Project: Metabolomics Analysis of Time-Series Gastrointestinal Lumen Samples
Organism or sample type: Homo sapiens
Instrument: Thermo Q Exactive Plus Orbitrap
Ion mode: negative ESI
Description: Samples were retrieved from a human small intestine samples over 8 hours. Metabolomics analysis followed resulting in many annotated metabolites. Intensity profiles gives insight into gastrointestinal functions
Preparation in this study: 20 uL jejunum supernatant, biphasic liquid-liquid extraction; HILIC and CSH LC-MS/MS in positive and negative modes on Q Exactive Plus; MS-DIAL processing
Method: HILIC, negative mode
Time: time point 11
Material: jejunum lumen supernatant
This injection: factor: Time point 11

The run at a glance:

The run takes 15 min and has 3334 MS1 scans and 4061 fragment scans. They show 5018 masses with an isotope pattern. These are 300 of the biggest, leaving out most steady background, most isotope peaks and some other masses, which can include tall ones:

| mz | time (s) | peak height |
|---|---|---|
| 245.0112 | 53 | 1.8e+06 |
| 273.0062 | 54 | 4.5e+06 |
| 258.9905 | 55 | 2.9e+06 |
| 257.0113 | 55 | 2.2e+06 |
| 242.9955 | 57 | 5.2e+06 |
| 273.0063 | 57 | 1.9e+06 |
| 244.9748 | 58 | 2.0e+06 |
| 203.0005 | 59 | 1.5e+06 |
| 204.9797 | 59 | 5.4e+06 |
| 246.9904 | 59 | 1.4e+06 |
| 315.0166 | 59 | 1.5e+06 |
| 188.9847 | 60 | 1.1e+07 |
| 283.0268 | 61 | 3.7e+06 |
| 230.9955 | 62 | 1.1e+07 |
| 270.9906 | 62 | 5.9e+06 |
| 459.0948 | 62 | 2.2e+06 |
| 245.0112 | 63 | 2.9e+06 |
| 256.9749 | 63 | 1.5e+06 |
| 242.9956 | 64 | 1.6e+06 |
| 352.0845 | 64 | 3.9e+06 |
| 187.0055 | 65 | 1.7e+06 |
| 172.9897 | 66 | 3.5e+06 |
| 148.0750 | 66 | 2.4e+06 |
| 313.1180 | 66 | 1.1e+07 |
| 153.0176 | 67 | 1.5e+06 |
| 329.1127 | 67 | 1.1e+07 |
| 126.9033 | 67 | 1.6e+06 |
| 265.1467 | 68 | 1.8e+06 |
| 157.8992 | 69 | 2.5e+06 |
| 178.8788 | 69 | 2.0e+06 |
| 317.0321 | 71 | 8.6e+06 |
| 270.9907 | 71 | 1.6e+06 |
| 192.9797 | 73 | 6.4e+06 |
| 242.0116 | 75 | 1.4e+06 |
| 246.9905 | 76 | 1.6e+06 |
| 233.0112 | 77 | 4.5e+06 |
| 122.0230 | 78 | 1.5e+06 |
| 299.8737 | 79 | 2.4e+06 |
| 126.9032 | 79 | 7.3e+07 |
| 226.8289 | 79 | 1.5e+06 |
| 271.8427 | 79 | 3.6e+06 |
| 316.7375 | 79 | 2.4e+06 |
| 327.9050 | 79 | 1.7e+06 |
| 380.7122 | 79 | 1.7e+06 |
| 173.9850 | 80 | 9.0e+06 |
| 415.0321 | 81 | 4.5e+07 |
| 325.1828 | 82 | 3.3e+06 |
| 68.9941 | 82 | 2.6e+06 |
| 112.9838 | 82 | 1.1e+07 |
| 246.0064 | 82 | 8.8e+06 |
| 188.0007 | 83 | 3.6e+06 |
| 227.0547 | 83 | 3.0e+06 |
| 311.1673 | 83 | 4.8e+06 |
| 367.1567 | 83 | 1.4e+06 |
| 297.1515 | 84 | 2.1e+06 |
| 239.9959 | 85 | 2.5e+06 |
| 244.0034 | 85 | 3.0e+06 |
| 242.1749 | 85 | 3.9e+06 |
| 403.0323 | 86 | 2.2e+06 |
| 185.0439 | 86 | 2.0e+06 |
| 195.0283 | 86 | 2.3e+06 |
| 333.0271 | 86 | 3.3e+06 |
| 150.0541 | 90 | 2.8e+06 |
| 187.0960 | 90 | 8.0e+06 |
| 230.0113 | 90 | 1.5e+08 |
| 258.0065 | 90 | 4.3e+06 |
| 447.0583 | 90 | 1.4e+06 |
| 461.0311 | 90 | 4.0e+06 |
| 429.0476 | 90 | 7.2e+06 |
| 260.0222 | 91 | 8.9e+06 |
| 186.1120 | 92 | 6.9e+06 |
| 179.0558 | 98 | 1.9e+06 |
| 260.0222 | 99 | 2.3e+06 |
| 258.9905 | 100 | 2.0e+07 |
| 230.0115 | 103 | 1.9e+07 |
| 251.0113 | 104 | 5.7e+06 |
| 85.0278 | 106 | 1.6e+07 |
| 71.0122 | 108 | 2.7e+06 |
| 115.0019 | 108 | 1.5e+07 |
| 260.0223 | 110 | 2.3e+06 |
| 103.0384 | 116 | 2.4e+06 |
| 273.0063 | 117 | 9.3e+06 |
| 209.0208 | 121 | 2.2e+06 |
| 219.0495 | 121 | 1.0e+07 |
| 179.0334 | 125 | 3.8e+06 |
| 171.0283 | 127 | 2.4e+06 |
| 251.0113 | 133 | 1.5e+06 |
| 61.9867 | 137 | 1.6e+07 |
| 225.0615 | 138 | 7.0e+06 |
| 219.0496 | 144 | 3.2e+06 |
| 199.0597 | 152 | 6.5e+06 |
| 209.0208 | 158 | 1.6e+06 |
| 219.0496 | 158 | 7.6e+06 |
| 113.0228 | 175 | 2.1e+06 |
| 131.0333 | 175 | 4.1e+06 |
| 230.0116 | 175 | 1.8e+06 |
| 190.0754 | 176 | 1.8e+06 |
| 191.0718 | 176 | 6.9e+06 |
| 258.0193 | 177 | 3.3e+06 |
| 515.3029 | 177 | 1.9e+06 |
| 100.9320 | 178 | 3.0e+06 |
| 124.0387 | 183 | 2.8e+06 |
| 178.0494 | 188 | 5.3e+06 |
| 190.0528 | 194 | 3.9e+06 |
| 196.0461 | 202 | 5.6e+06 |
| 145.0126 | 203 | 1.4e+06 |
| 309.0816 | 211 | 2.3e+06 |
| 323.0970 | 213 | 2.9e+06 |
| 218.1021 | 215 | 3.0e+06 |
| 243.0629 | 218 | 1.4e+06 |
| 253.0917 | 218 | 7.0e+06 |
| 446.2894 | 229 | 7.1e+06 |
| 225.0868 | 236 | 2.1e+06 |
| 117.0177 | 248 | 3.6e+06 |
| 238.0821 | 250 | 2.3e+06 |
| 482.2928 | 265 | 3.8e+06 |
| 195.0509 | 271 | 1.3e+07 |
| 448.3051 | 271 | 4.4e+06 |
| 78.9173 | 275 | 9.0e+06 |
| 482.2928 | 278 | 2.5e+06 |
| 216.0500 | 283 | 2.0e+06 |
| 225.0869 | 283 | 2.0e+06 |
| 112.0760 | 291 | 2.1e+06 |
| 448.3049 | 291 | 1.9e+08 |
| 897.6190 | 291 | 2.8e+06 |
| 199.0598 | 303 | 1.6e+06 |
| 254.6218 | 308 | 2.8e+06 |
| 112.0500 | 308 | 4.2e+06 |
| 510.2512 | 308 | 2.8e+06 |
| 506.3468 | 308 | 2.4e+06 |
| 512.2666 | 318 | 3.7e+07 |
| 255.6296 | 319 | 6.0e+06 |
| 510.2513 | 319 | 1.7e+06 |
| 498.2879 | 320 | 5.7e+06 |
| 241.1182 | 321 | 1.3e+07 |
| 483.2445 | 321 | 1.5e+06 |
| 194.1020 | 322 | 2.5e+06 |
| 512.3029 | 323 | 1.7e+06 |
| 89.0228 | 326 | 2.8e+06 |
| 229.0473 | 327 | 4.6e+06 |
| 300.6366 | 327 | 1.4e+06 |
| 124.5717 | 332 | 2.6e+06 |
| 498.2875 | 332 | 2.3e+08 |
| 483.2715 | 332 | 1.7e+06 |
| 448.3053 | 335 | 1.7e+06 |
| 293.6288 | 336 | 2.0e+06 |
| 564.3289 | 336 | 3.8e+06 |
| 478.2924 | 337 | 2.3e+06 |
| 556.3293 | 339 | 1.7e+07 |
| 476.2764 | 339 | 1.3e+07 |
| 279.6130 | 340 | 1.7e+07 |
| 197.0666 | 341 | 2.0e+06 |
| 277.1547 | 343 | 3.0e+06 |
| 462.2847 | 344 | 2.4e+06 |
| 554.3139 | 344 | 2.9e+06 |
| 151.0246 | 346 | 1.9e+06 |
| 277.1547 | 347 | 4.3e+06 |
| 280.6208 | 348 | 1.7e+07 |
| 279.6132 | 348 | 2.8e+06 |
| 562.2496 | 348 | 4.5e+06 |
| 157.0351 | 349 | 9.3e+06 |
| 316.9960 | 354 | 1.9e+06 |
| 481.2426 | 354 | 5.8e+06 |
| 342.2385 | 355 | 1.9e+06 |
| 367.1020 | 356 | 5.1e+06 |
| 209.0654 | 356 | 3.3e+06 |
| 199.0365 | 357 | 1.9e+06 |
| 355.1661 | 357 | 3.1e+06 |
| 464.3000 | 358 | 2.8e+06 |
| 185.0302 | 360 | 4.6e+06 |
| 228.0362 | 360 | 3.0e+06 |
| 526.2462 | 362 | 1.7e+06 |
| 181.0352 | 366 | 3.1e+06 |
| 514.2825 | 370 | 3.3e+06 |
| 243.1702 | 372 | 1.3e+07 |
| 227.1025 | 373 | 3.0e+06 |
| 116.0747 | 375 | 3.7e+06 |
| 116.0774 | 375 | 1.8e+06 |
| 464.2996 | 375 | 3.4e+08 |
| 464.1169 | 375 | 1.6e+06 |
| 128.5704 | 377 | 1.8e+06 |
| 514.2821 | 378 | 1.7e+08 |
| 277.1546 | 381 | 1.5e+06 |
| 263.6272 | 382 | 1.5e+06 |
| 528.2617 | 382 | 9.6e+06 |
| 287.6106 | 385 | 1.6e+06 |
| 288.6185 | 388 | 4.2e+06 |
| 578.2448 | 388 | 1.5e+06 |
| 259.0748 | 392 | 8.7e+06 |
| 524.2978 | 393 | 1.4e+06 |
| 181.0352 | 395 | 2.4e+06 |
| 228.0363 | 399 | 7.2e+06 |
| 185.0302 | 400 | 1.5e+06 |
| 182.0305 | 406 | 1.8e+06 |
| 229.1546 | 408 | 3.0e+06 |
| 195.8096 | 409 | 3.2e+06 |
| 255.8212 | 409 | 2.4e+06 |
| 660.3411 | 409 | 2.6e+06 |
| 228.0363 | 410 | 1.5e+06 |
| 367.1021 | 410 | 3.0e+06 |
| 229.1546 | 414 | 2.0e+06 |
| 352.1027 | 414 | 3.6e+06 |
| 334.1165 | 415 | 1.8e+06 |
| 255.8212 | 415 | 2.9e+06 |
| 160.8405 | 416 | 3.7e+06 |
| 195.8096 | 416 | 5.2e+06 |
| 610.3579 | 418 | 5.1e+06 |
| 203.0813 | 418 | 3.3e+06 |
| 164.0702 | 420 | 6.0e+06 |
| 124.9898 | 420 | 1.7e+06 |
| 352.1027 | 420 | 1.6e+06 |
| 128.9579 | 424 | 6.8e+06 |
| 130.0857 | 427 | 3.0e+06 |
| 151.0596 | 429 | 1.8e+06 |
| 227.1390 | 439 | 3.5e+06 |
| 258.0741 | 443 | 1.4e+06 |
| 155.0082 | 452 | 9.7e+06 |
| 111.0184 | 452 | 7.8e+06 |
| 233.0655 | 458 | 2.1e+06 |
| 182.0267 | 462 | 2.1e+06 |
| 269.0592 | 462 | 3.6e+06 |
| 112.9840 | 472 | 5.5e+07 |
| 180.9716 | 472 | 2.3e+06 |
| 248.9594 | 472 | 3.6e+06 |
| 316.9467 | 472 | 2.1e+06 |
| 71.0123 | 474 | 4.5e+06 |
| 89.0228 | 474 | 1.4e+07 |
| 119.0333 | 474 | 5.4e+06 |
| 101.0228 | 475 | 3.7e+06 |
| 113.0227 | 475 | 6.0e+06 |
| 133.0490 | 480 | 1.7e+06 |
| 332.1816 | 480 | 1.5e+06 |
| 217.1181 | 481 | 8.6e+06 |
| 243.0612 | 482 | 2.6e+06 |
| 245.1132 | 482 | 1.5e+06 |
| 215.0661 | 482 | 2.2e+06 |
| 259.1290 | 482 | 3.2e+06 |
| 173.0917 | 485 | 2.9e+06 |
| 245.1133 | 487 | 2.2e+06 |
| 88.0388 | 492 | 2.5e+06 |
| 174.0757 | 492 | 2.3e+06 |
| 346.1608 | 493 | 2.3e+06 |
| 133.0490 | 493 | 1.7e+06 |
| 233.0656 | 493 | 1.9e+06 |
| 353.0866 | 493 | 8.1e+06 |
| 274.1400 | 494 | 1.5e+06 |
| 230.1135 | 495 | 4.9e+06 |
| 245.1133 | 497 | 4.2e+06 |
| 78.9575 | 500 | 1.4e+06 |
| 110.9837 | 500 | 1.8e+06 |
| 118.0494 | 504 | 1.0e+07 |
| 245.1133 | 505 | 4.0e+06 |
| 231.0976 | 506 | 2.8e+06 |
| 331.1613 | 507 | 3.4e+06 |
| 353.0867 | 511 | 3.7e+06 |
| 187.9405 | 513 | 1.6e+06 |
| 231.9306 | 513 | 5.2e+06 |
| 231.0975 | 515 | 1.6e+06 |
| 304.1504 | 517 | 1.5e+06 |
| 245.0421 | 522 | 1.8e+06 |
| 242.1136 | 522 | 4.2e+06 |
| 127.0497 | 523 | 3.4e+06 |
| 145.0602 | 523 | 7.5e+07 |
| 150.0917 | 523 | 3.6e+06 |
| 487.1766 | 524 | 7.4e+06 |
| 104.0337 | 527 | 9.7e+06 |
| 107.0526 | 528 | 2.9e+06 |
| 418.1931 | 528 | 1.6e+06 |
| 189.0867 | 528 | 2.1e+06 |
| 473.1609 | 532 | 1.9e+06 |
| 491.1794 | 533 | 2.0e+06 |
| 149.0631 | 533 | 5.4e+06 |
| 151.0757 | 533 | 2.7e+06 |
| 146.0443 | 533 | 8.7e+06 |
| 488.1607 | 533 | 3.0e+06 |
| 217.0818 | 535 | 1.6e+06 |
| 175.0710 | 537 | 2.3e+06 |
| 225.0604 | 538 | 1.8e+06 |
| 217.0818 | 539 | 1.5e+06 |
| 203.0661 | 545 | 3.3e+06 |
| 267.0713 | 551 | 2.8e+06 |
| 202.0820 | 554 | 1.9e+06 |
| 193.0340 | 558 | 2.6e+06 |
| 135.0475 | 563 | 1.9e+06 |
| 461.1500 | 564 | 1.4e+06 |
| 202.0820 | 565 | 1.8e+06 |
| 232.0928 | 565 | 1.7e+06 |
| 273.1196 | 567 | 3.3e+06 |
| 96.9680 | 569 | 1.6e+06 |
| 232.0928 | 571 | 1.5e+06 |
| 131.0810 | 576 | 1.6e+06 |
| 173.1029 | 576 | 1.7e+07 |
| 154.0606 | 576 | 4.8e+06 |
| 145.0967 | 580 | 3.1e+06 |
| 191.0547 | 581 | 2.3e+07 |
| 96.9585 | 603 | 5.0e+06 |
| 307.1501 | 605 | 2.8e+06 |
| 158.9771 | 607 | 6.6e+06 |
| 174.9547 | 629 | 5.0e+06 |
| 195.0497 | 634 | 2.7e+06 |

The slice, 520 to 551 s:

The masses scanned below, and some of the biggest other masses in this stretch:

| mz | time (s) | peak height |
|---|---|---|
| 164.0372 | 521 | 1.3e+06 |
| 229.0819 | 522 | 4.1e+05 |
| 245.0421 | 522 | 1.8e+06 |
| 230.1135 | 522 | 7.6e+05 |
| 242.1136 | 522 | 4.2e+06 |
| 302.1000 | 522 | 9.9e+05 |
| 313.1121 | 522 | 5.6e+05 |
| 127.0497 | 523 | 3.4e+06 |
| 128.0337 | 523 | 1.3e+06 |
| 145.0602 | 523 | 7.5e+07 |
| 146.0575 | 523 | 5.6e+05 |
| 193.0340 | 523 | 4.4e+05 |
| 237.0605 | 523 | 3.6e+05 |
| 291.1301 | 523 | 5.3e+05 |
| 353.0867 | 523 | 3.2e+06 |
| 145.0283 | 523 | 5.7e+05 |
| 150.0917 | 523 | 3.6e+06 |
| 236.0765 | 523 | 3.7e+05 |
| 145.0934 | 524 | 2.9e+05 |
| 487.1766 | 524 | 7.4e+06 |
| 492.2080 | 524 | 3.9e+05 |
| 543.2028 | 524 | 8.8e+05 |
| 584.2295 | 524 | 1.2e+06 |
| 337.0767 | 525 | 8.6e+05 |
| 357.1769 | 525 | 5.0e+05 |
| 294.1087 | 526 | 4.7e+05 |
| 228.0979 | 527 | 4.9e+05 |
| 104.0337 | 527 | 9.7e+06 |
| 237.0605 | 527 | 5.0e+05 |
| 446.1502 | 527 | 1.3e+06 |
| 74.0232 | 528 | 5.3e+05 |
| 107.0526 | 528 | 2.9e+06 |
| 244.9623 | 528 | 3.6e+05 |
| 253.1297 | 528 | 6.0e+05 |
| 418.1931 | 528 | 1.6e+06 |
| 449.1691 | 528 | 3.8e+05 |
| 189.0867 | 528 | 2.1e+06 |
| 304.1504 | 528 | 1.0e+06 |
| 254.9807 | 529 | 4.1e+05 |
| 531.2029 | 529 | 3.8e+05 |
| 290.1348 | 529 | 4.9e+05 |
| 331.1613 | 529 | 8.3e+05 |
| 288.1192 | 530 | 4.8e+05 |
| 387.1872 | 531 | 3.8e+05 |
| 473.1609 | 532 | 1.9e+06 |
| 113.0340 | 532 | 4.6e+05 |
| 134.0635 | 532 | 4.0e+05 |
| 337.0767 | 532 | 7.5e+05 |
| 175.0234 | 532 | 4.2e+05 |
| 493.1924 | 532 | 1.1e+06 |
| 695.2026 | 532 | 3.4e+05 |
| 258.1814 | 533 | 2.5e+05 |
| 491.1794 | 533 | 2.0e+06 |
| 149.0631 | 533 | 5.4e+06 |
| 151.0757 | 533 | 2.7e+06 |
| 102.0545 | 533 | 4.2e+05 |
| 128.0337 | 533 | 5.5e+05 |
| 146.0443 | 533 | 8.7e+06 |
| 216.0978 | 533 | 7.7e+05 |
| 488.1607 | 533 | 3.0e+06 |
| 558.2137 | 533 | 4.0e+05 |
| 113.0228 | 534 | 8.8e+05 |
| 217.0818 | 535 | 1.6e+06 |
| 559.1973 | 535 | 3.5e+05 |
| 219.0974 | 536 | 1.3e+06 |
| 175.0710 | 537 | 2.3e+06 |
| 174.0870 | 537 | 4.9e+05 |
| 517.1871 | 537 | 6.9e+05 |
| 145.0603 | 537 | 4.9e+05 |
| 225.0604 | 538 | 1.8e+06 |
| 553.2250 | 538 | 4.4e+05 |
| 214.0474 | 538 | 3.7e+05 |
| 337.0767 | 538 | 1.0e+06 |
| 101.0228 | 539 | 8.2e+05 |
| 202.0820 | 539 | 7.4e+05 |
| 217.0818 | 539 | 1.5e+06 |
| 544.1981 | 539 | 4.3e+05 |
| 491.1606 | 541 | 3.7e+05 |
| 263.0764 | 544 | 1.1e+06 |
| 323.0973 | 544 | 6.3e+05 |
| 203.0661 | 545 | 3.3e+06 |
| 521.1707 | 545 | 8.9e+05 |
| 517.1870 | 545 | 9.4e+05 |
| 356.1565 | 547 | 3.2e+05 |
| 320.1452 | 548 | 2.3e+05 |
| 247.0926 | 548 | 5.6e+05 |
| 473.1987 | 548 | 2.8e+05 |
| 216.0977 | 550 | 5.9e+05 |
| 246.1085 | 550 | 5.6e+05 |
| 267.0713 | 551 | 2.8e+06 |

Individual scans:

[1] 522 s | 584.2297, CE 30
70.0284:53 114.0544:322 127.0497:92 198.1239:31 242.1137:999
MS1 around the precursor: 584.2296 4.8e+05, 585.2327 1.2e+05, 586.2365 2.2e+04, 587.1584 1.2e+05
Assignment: Tentative formulas, best first: C22H38N3O15- 0.09. Low-mass fragments fit 127.0497 C5H7N2O2-, 70.0284 C3H4NO-.

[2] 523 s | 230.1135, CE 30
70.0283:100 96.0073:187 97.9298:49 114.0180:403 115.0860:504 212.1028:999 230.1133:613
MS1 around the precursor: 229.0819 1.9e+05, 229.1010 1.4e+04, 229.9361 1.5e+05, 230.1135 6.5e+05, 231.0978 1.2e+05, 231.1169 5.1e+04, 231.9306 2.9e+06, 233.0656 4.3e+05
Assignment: Composition C9H16N3O4-; not identified further. Estimated probability 1.00. Likely class: Carboxylic acids and derivatives.
Assigned peaks:
70.0283 C3H4NO- (C6H12N2O3 lost)
96.0073 C4H2NO2- (C5H14N2O2 lost)
114.0180 C4H4NO3- (C5H12N2O lost)
115.0860 C5H11N2O- (C4H5NO3 lost)
212.1028 C9H14N3O3- (H2O lost)
230.1133 C9H16N3O4- (precursor)

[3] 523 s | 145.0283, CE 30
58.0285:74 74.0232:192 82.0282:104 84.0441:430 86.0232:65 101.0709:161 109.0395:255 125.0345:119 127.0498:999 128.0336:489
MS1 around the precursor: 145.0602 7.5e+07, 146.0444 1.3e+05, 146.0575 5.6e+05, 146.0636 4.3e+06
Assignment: No annotation. The spectrum may be mixed.

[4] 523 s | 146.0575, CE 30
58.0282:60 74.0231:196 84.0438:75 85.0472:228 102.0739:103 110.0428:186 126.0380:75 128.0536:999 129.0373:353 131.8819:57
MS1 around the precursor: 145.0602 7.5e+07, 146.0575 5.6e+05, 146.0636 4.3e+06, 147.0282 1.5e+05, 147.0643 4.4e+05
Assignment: Low-mass fragments fit 58.0282 C2H4NO-. The spectrum may be mixed.

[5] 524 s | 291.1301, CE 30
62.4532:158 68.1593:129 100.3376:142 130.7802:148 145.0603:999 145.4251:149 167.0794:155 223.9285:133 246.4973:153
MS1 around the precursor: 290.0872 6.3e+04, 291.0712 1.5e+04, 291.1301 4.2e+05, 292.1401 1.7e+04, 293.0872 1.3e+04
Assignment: Best ion formula, uncertain: C10H19N4O6-. Another ion of the same compound would help confirm this. Estimated probability 0.67.
Assigned peaks:
145.0603 C5H9N2O3- (C5H10N2O3 lost)

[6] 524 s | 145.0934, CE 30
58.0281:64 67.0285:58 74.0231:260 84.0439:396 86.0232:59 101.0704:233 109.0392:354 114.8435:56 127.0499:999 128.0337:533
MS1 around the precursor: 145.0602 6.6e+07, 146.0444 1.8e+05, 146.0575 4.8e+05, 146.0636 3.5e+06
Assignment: Low-mass fragments fit 101.0704 C4H9N2O-. The spectrum may be mixed.

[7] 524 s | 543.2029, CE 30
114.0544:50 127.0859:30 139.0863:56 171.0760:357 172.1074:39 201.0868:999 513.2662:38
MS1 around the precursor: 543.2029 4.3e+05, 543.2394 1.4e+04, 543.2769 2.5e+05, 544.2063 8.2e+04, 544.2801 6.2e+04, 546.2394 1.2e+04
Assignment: Tentative formulas, best first: C20H35N2O15- 0.16.

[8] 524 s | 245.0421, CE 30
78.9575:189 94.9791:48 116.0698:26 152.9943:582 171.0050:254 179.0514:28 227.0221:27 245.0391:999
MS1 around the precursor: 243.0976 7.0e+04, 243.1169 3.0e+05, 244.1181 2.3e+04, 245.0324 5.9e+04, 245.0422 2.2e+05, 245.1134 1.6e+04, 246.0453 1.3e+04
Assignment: Composition C6H14O8P-; not identified further. Estimated probability 1.00.
Assigned peaks:
78.9575 O3P- (C6H14O5 lost)
152.9943 C3H6O5P- (C3H8O3 lost)
171.0050 C3H8O6P- (C3H6O2 lost)
245.0391 C6H14O8P- (precursor)

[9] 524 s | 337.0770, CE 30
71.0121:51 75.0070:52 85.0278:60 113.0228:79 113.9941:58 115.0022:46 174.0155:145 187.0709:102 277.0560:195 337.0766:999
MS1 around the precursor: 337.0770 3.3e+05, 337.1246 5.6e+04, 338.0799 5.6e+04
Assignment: Composition C12H17O11-; not identified further. Estimated probability 1.00. Likely class: Fatty Acyls.
Assigned peaks:
71.0121 C3H3O2-
75.0070 C2H3O3-
85.0278 C4H5O2-
113.0228 C5H5O3-
113.9941 C4H2O4-•
115.0022 C4H3O4-
174.0155 C6H6O6-•
277.0560 C10H13O9- (C2H4O2 lost)
337.0766 C12H17O11- (precursor)

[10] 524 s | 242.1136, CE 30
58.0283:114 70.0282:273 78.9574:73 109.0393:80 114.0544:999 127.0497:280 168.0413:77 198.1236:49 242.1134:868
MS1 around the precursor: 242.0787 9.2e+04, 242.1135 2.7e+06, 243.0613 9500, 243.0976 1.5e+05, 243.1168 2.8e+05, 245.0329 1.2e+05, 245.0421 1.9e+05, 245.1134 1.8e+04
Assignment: Composition C10H16N3O4-; not identified further. Estimated probability 1.00. Likely class: Carboxylic acids and derivatives.
Assigned peaks:
58.0283 C2H4NO- (C8H12N2O3 lost)
70.0282 C3H4NO- (C7H12N2O3 lost)
109.0393 C5H5N2O- (C5H11NO3 lost)
114.0544 C5H8NO2- (C5H8N2O2 lost)
127.0497 C5H7N2O2- (C5H9NO2 lost)
198.1236 C9H16N3O2- (CO2 lost)
242.1134 C10H16N3O4- (precursor)

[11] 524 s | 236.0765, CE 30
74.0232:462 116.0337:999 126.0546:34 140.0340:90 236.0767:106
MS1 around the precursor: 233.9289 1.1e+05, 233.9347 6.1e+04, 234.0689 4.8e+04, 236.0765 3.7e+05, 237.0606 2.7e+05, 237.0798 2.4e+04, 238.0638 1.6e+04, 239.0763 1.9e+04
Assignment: C8H14NO7-; most likely C8H15NO7 as [M-H]-. No structure assigned. Estimated probability 0.99. Likely class: Carboxylic acids and derivatives.
Possible structures for C8H15NO7 [M-H]- (probability):
0.37 N-acetyl-glucosaminic acid, CC(=O)NC(C(=O)O)C(O)C(O)C(O)CO
0.07 NC(C(=O)O)C1OC(CO)C(O)C(O)C1O
0.07 O=C(O)CNC1OC(CO)C(O)C(O)C1O
0.49 other
Assigned peaks:
74.0232 C2H4NO2- (C6H10O5 lost)
116.0337 C4H6NO3- (C4H8O4 lost)
140.0340 C6H6NO3-
236.0767 C8H14NO7- (precursor)

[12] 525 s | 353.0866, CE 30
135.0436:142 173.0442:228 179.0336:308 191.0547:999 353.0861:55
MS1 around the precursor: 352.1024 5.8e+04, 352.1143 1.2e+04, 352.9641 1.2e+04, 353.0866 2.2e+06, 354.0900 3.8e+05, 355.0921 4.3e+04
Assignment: Neutral formula C16H18O9 ([M-H]-); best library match Chlorogenic Acid, SMILES O=C(C=Cc1ccc(O)c(O)c1)OC1CC(O)(C(=O)O)CC(O)C1O. The spectrum does not separate it from Cryptochlorogenic acid (O=C(C=Cc1ccc(O)c(O)c1)OC1C(O)CC(O)(C(=O)O)CC1O). Compound class: Organic oxygen compounds / Organooxygen compounds.
Assigned peaks:
135.0436 C8H7O2-
173.0442 C7H9O5- (C9H8O4 lost)
179.0336 C9H7O4- (C7H10O5 lost)
191.0547 C7H11O6- (C9H6O3 lost)
353.0861 C16H17O9- (precursor)

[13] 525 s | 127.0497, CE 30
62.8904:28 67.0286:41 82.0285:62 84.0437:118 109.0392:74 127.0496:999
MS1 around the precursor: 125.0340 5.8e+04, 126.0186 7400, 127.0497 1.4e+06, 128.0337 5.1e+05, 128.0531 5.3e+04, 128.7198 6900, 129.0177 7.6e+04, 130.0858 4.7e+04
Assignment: Appears at about the same time as scan 10, which has this ion among its fragments, so it may be a piece formed before the scan. Going by this scan only: Composition C5H7N2O2-; not identified further. Possibly formed in the source. Estimated probability 1.00.
Assigned peaks:
67.0286 C3H3N2- (C2H4O2 lost)
82.0285 C4H4NO- (CH3NO lost)
84.0437 C4H6NO- (HNCO lost)
109.0392 C5H5N2O- (H2O lost)
127.0496 C5H7N2O2- (precursor)

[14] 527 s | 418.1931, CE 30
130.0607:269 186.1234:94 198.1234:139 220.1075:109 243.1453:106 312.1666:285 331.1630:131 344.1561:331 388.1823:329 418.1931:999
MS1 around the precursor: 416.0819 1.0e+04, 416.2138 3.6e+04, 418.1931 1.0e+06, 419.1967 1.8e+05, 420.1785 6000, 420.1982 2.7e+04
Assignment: Neutral losses: CH2O to 388.1823.

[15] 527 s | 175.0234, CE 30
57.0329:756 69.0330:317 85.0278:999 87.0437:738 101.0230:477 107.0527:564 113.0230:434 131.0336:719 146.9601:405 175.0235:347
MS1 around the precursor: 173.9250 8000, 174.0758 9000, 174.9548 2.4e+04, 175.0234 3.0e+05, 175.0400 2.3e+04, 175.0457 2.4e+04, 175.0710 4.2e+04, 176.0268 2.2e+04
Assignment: Composition C6H7O6-; not identified further. Estimated probability 0.91.
Assigned peaks:
57.0329 C3H5O- (C3H2O5 lost)
69.0330 C4H5O- (C2H2O5 lost)
85.0278 C4H5O2- (C2H2O4 lost)
87.0437 C4H7O2- (C2O4 lost)
101.0230 C4H5O3- (C2H2O3 lost)
113.0230 C5H5O3- (CH2O3 lost)
131.0336 C5H7O4- (CO2 lost)
175.0235 C6H7O6- (precursor)

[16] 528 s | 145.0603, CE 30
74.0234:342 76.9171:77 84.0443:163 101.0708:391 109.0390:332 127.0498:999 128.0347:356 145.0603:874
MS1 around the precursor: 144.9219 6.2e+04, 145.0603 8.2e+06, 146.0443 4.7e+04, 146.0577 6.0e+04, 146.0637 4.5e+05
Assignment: [M-H]- of Glutamine (C5H10N2O3); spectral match. NC(=O)CCC(N)C(=O)O. Compound class: Carboxylic acids and derivatives.
Assigned peaks:
74.0234 C2H4NO2- glycinate
84.0443 C4H6NO- (CH3NO2 lost)
101.0708 C4H9N2O- (CO2 lost)
109.0390 C5H5N2O- (2 H2O lost)
127.0498 C5H7N2O2- (H2O lost)
128.0347 C5H6NO3- (NH3 lost)
145.0603 C5H9N2O3- (precursor)

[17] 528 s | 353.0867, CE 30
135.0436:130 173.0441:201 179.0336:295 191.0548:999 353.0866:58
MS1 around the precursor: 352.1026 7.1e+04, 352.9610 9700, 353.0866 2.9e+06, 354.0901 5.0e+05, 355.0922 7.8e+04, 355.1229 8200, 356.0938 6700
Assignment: C16H18O9, seen as [M-H]-. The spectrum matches Chlorogenic Acid, O=C(C=Cc1ccc(O)c(O)c1)OC1CC(O)(C(=O)O)CC(O)C1O (MSI level 2). Could also be Cryptochlorogenic acid (O=C(C=Cc1ccc(O)c(O)c1)OC1C(O)CC(O)(C(=O)O)CC1O). Class: Organic oxygen compounds / Organooxygen compounds.
Assigned peaks:
135.0436 C8H7O2-
173.0441 C7H9O5- (C9H8O4 lost)
179.0336 C9H7O4- (C7H10O5 lost)
191.0548 C7H11O6- (C9H6O3 lost)
353.0866 C16H17O9- (precursor)

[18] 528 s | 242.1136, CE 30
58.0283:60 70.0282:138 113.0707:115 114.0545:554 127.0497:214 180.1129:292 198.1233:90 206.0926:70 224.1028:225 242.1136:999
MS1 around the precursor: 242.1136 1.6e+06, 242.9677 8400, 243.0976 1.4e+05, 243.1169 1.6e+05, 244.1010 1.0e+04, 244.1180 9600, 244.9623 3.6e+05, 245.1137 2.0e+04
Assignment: Composition C10H16N3O4-; not identified further. Estimated probability 1.00. Likely class: Carboxylic acids and derivatives.
Assigned peaks:
58.0283 C2H4NO- (C8H12N2O3 lost)
70.0282 C3H4NO- (C7H12N2O3 lost)
113.0707 C5H9N2O- (C5H7NO3 lost)
114.0545 C5H8NO2- (C5H8N2O2 lost)
127.0497 C5H7N2O2- (C5H9NO2 lost)
180.1129 C9H14N3O- (CH2O3 lost)
198.1233 C9H16N3O2- (CO2 lost)
206.0926 C10H12N3O2- (2 H2O lost)
224.1028 C10H14N3O3- (H2O lost)
242.1136 C10H16N3O4- (precursor)

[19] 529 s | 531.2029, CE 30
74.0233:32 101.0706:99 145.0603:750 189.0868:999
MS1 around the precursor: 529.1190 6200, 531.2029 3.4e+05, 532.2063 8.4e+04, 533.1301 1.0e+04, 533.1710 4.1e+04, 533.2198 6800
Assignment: Tentative formulas, best first: C19H35N2O15- 0.33. Low-mass fragments fit 101.0706 C4H9N2O-.

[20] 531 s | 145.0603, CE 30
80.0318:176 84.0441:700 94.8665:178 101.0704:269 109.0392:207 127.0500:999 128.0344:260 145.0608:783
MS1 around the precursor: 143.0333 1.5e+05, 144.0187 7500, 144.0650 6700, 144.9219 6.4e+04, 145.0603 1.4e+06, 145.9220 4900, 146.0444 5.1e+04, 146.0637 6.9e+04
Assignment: Composition C5H9N2O3-; not identified further. Estimated probability 1.00. Likely class: Carboxylic acids and derivatives. Possibly formed in the source.
Assigned peaks:
84.0441 C4H6NO- (CH3NO2 lost)
101.0704 C4H9N2O- (CO2 lost)
109.0392 C5H5N2O- (2 H2O lost)
127.0500 C5H7N2O2- (H2O lost)
128.0344 C5H6NO3- (NH3 lost)
145.0608 C5H9N2O3- (precursor)

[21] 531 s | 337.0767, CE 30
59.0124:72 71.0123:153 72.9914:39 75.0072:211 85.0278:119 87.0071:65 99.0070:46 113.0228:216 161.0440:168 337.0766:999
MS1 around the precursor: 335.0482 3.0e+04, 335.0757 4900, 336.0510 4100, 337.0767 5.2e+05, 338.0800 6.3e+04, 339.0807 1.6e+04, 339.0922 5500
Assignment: C12H17O11-; most likely C12H18O11 as [M-H]-. No structure assigned. Estimated probability 0.97. Likely class: Organooxygen compounds.
Assigned peaks:
59.0124 C2H3O2-
71.0123 C3H3O2-
72.9914 C2HO3-
75.0072 C2H3O3-
85.0278 C4H5O2-
87.0071 C3H3O3-
99.0070 C4H3O3-
113.0228 C5H5O3-
161.0440 C6H9O5- (C6H8O6 lost)
337.0766 C12H17O11- (precursor)

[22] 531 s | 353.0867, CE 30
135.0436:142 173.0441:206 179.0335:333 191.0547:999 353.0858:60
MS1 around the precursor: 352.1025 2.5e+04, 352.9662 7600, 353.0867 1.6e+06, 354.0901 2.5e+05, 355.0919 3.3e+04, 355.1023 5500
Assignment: Level 2: Chlorogenic Acid | C16H18O9 | [M-H]- | O=C(C=Cc1ccc(O)c(O)c1)OC1CC(O)(C(=O)O)CC(O)C1O Ambiguous: Cryptochlorogenic acid (O=C(C=Cc1ccc(O)c(O)c1)OC1C(O)CC(O)(C(=O)O)CC1O) fits too. Class: Organooxygen compounds.
Assigned peaks:
135.0436 C8H7O2-
173.0441 C7H9O5- (C9H8O4 lost)
179.0335 C9H7O4- (C7H10O5 lost)
191.0547 C7H11O6- (C9H6O3 lost)
353.0858 C16H17O9- (precursor)

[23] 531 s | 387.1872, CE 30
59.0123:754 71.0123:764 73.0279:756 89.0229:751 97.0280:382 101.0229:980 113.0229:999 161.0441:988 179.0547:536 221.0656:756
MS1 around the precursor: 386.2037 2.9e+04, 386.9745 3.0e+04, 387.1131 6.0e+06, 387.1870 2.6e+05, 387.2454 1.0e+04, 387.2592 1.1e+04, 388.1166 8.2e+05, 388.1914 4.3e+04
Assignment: C16H27N4O7-; most likely C16H28N4O7 as [M-H]-. No structure assigned. A better scan would help confirm this. Estimated probability 0.89. The spectrum may be mixed.
Possible structures for C16H28N4O7 [M-H]- (probability):
0.13 CC(N)C(=O)NC(C(=O)N1CCCC1C(=O)NC(C(=O)O)C(C)O)C(C)O (in silico)
0.04 CC(NC(=O)C1CCCN1C(=O)C(NC(=O)C(N)C(C)O)C(C)O)C(=O)O
0.83 other
Assigned peaks:
59.0123 C2H3O2-
71.0123 C3H3O2-
73.0279 C3H5O2-
89.0229 C3H5O3-
97.0280 C5H5O2-
101.0229 C4H5O3-
113.0229 C5H5O3-
221.0656 C8H13O7- (C8H14N4 lost)

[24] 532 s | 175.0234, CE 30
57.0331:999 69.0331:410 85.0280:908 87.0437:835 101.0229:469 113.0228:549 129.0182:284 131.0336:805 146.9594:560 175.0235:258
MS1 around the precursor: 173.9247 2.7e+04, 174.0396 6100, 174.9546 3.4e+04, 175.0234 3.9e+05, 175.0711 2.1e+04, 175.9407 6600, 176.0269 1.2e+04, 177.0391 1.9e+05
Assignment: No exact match. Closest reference: 2-Hydroxyglutaric acid, O=C(O)CCC(O)C(=O)O ([M-H]- 147.0299), shifted by +27.9949 (+CO). Ion C6H7O6-, neutral C6H8O6. The link is tentative.
Assigned peaks:
57.0331 C3H5O- (C3H2O5 lost)
69.0331 C4H5O- (C2H2O5 lost)
85.0280 C4H5O2- (C2H2O4 lost)
87.0437 C4H7O2- (C2O4 lost)
101.0229 C4H5O3- (C2H2O3 lost)
113.0228 C5H5O3- (CH2O3 lost)
129.0182 C5H5O4- (CH2O2 lost)
131.0336 C5H7O4- (CO2 lost)
175.0235 C6H7O6- (precursor)

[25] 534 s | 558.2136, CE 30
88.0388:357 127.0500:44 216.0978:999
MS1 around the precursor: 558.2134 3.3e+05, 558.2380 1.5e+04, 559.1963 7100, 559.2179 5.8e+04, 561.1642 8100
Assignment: Tentative formulas, best first: C20H36N3O15- 0.31. Low-mass fragments fit 88.0388 C3H6NO2-.

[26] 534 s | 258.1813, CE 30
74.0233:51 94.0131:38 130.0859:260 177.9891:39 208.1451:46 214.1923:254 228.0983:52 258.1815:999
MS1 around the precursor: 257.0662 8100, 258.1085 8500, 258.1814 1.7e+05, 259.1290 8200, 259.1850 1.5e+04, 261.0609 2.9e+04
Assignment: Tentatively H-Lys-Leu-OH, CC(C)CC(NC(=O)C(N)CCCCN)C(=O)O or a related isomer (C12H25N3O3, [M-H]-).

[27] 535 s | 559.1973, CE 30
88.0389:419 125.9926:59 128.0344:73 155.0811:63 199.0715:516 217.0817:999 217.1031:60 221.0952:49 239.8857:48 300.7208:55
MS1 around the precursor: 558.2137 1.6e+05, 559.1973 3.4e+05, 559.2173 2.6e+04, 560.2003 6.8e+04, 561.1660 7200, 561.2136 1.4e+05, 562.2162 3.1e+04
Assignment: Low-mass fragments fit 128.0344 C5H6NO3-, 88.0389 C3H6NO2-.

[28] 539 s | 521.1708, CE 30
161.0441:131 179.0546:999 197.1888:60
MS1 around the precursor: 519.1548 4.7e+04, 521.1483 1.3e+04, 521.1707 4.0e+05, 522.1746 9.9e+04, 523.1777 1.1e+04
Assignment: Best ion formula, uncertain: C18H33O17-. Estimated probability 0.67.
Assigned peaks:
161.0441 C6H9O5-
179.0546 C6H11O6-
197.1888 C13H25O-

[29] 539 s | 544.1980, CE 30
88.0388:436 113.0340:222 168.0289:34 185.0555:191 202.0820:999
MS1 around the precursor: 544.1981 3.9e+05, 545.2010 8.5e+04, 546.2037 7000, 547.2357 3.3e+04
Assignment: Tentative formulas, best first: C19H34N3O15- 0.40. Low-mass fragments fit 113.0340 C4H5N2O2-, 88.0388 C3H6NO2-.

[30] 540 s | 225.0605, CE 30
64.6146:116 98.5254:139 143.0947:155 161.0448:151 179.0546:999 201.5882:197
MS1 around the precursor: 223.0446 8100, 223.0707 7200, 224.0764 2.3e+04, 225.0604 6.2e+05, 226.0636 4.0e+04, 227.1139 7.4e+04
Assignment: Composition C7H13O8-; not identified further. Estimated probability 1.00.
Assigned peaks:
161.0448 C6H9O5- (CH2O2 + H2O lost)
179.0546 C6H11O6- (CH2O2 lost)

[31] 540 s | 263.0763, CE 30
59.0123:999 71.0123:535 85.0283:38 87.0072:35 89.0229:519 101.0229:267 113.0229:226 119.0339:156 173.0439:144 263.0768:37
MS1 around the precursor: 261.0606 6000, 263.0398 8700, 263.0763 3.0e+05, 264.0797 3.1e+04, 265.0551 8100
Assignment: C10H15O8-; most likely C10H16O8 as [M-H]-. No structure assigned. Estimated probability 0.87.
Possible structures for C10H16O8 [M-H]- (probability):
0.17 Kinsenoside, O=C1CC(OC2OC(CO)C(O)C(O)C2O)CO1
0.83 other
Assigned peaks:
59.0123 C2H3O2-
71.0123 C3H3O2- (C7H12O6 lost)
89.0229 C3H5O3- (C7H10O5 lost)
101.0229 C4H5O3- (C6H10O5 lost)
113.0229 C5H5O3- (C5H10O5 lost)
119.0339 C4H7O4- (C6H8O4 lost)
173.0439 C7H9O5- (C3H6O3 lost)
263.0768 C10H15O8- (precursor)

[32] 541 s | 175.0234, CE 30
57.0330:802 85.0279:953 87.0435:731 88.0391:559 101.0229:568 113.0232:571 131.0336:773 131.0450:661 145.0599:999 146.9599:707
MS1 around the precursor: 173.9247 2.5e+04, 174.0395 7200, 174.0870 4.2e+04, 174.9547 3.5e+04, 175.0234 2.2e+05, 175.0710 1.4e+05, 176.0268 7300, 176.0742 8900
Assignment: Best ion formula, uncertain: C6H7O6-. Possibly formed in the source. Estimated probability 0.72.
Assigned peaks:
57.0330 C3H5O- (C3H2O5 lost)
85.0279 C4H5O2- (C2H2O4 lost)
87.0435 C4H7O2- (C2O4 lost)
101.0229 C4H5O3- (C2H2O3 lost)
113.0232 C5H5O3- (CH2O3 lost)
131.0336 C5H7O4- (CO2 lost)

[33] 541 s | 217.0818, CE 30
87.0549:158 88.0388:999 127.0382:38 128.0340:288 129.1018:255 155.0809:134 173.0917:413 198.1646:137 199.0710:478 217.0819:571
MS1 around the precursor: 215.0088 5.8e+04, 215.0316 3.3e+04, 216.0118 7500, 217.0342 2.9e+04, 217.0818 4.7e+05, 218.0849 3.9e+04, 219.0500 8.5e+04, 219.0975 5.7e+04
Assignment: Likely Alanine glutamate, CC(N)C(=O)NC(CCC(=O)O)C(=O)O or a close isomer (C8H14N2O5, [M-H]-). Estimated probability 0.75. Likely class: Carboxylic acids and derivatives.
Assigned peaks:
87.0549 C3H7N2O- (C5H6O4 lost)
88.0388 C3H6NO2- (C5H7NO3 lost)
128.0340 C5H6NO3- (C3H7NO2 lost)
129.1018 C6H13N2O- (C2O4 lost)
155.0809 C7H11N2O2- (CH2O3 lost)
173.0917 C7H13N2O3- (CO2 lost)
199.0710 C8H11N2O4- (H2O lost)
217.0819 C8H13N2O5- (precursor)

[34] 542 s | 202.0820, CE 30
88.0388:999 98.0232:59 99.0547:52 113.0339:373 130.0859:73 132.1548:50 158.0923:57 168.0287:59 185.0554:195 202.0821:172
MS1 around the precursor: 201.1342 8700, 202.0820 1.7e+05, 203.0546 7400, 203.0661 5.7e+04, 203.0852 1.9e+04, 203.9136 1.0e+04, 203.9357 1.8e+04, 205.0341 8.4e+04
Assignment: Composition C7H12N3O4-; not identified further. Estimated probability 0.96. Likely class: Carboxylic acids and derivatives. A better scan would help confirm this.
Assigned peaks:
88.0388 C3H6NO2- (C4H6N2O2 lost)
98.0232 C4H4NO2- (C3H8N2O2 lost)
99.0547 C4H7N2O- (C3H5NO3 lost)
113.0339 C4H5N2O2- (C3H7NO2 lost)
130.0859 C6H12NO2- (CN2O2 lost)
158.0923 C6H12N3O2- (CO2 lost)
185.0554 C7H9N2O4- (NH3 lost)
202.0821 C7H12N3O4- (precursor)

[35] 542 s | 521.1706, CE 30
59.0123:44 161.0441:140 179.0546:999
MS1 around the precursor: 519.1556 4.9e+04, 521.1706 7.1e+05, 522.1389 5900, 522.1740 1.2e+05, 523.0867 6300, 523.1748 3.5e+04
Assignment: Tentative formulas, best first: C29H30O7P- 0.27.

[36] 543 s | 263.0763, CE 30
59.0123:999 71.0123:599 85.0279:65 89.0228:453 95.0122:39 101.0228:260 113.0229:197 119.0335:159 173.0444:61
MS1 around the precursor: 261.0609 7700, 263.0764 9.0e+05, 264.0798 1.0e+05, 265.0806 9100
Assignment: C10H15O8-; most likely C10H16O8 as [M-H]-. No structure assigned. Estimated probability 0.87.
Possible structures for C10H16O8 [M-H]- (probability):
0.17 Kinsenoside, O=C1CC(OC2OC(CO)C(O)C(O)C2O)CO1
0.83 other
Assigned peaks:
59.0123 C2H3O2-
71.0123 C3H3O2- (C7H12O6 lost)
85.0279 C4H5O2- (C6H10O6 lost)
89.0228 C3H5O3- (C7H10O5 lost)
101.0228 C4H5O3- (C6H10O5 lost)
113.0229 C5H5O3- (C5H10O5 lost)
119.0335 C4H7O4- (C6H8O4 lost)
173.0444 C7H9O5- (C3H6O3 lost)

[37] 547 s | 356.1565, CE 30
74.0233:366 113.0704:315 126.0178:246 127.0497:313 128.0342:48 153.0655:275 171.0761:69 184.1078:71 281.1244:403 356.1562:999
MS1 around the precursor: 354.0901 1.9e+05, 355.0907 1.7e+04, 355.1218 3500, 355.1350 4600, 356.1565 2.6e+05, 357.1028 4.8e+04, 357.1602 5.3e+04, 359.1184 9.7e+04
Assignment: C14H22N5O6-; most likely C14H23N5O6 as [M-H]-. No structure assigned. Estimated probability 0.99. Likely class: Polypeptides.
Possible structures for C14H23N5O6 [M-H]- (probability):
0.12 NC(=O)CCC(NC(=O)CNC(=O)C1CCCN1)C(=O)NCC(=O)O (in silico)
0.04 NCC(=O)N1CCCC1C(=O)NC(CCC(N)=O)C(=O)NCC(=O)O (in silico)
0.84 other
Assigned peaks:
74.0233 C2H4NO2-
113.0704 C5H9N2O-
126.0178 C5H4NO3-
127.0497 C5H7N2O2-
128.0342 C5H6NO3-
153.0655 C7H9N2O2-
171.0761 C7H11N2O3- (C7H11N3O3 lost)
184.1078 C8H14N3O2- (C6H8N2O4 lost)
356.1562 C14H22N5O6- (precursor)

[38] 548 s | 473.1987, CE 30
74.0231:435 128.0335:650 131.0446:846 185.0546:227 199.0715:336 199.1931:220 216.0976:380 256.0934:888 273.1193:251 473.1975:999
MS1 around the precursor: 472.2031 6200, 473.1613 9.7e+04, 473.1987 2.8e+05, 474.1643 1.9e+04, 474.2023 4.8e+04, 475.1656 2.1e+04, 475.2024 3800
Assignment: Best ion formula, uncertain: C18H29N6O9-. Estimated probability 0.82.
Assigned peaks:
74.0231 C2H4NO2-
128.0335 C5H6NO3-
131.0446 C4H7N2O3-
185.0546 C7H9N2O4-
216.0976 C8H14N3O4-
473.1975 C18H29N6O9- (precursor)

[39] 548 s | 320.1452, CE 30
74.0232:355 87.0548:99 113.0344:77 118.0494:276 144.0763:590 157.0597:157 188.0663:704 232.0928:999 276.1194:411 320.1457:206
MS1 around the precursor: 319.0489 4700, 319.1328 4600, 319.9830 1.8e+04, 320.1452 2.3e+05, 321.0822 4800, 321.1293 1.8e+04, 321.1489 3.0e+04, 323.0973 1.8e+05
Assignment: Low-mass fragments fit 118.0494 C4H8NO3-, 87.0548 C3H7N2O-, 74.0232 C2H4NO2-.

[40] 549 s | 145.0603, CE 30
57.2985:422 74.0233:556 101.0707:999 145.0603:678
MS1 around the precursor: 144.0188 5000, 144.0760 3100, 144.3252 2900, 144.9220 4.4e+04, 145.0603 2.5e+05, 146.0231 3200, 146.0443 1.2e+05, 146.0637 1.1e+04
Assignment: C5H9N2O3-; most likely C5H10N2O3 as [M-H]-. No structure assigned. A better scan would help confirm this. Estimated probability 0.83.
Possible structures for C5H10N2O3 [M-H]- (probability):
0.10 Glycyl-Alanine, CC(NC(=O)CN)C(=O)O
0.03 glycylsarcosine, CN(CC(=O)O)C(=O)CN
0.87 other
Assigned peaks:
74.0233 C2H4NO2- (C3H5NO lost)
101.0707 C4H9N2O- (CO2 lost)
145.0603 C5H9N2O3- (precursor)

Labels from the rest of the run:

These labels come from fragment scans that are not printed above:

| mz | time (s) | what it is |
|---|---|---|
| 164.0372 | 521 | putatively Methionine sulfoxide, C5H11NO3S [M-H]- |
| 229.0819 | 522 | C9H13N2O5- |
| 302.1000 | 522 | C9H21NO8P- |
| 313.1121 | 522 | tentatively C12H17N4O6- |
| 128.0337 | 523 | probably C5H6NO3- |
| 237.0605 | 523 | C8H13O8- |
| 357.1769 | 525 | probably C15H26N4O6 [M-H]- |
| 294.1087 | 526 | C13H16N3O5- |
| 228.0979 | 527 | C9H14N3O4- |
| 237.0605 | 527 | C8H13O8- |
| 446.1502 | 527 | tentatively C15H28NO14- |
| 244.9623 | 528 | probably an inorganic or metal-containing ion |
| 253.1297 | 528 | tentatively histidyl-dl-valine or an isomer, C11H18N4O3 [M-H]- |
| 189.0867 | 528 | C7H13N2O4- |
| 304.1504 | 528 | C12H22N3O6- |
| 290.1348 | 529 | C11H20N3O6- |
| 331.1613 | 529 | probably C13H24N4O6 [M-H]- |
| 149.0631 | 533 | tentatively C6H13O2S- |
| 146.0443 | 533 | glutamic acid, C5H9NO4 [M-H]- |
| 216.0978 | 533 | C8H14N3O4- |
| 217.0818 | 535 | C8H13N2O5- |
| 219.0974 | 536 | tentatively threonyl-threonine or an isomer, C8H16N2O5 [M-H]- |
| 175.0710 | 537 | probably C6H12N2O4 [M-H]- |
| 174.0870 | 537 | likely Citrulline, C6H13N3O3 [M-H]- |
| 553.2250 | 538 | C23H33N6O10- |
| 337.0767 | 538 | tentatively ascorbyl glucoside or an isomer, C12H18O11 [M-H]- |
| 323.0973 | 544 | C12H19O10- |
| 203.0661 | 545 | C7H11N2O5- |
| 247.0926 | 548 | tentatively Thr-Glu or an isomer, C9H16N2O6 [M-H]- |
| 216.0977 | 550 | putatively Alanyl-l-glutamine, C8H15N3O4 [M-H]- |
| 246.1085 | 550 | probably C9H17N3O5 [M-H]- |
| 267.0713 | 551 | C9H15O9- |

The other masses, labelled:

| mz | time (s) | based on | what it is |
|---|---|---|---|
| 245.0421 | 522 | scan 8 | C6H14O8P- |
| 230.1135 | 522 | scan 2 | C9H16N3O4- |
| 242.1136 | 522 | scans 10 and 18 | C10H16N3O4- |
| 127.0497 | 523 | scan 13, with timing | probably [M-H-H2O]- of the molecule that gives 145.0602 (putatively Glutamine) |
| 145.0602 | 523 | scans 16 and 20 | putatively Glutamine, C5H10N2O3 [M-H]- |
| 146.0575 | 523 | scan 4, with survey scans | probably an isotope peak of 145.0602 |
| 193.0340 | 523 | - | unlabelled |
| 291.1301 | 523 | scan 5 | tentatively C10H19N4O6- |
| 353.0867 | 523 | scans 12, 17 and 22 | putatively Chlorogenic Acid or an isomer, C16H18O9 [M-H]- |
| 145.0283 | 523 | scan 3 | unlabelled |
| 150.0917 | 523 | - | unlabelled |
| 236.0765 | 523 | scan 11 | probably C8H15NO7 [M-H]- |
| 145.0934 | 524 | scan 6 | unlabelled |
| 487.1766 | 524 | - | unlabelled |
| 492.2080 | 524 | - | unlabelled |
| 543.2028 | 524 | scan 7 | unlabelled |
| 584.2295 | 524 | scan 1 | unlabelled |
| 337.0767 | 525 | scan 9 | C12H17O11- |
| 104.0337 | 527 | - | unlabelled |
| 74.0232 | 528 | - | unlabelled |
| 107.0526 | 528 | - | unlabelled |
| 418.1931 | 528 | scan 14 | unlabelled |
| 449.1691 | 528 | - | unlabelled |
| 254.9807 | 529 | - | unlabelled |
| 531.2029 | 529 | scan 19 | unlabelled |
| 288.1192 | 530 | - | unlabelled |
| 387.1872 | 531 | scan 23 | probably C16H28N4O7 [M-H]- (the spectrum may be mixed) |
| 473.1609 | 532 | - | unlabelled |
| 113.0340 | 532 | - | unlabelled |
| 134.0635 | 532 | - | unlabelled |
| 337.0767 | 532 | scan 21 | probably C12H18O11 [M-H]- |
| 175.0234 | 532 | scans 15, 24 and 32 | probably C6H8O6 [M-H]- |
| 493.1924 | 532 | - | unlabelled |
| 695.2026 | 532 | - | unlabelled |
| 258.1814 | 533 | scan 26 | tentatively H-Lys-Leu-OH or an isomer, C12H25N3O3 [M-H]- |
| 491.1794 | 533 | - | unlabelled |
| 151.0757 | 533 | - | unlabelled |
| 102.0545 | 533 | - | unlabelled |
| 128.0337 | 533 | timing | probably [M-H-H2O]- of the molecule that gives 146.0443 (glutamic acid) |
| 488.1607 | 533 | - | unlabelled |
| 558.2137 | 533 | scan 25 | unlabelled |
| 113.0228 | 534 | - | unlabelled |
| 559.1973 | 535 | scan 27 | unlabelled |
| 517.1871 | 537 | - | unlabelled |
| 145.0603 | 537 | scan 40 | probably C5H10N2O3 [M-H]- |
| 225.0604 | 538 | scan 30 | C7H13O8- |
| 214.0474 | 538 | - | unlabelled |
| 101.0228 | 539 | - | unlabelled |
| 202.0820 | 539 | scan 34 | probably C7H12N3O4- |
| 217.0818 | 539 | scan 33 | likely Alanine glutamate or an isomer, C8H14N2O5 [M-H]- |
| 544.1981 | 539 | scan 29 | unlabelled |
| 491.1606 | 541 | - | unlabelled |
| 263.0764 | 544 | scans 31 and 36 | probably C10H16O8 [M-H]- |
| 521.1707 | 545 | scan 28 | tentatively C18H33O17- |
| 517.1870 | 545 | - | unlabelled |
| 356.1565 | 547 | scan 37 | probably C14H23N5O6 [M-H]- |
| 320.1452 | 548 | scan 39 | unlabelled |
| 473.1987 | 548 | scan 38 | tentatively C18H29N6O9- |

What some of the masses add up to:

- At 523 s, 2 masses probably come from one molecule, putatively Glutamine (C5H10N2O3): 145.0602 [M-H]- and 127.0497 [M-H-H2O]-.
- At 533 s, 2 masses probably come from one molecule, glutamic acid (C5H9NO4): 146.0443 [M-H]- and 128.0337 [M-H-H2O]-.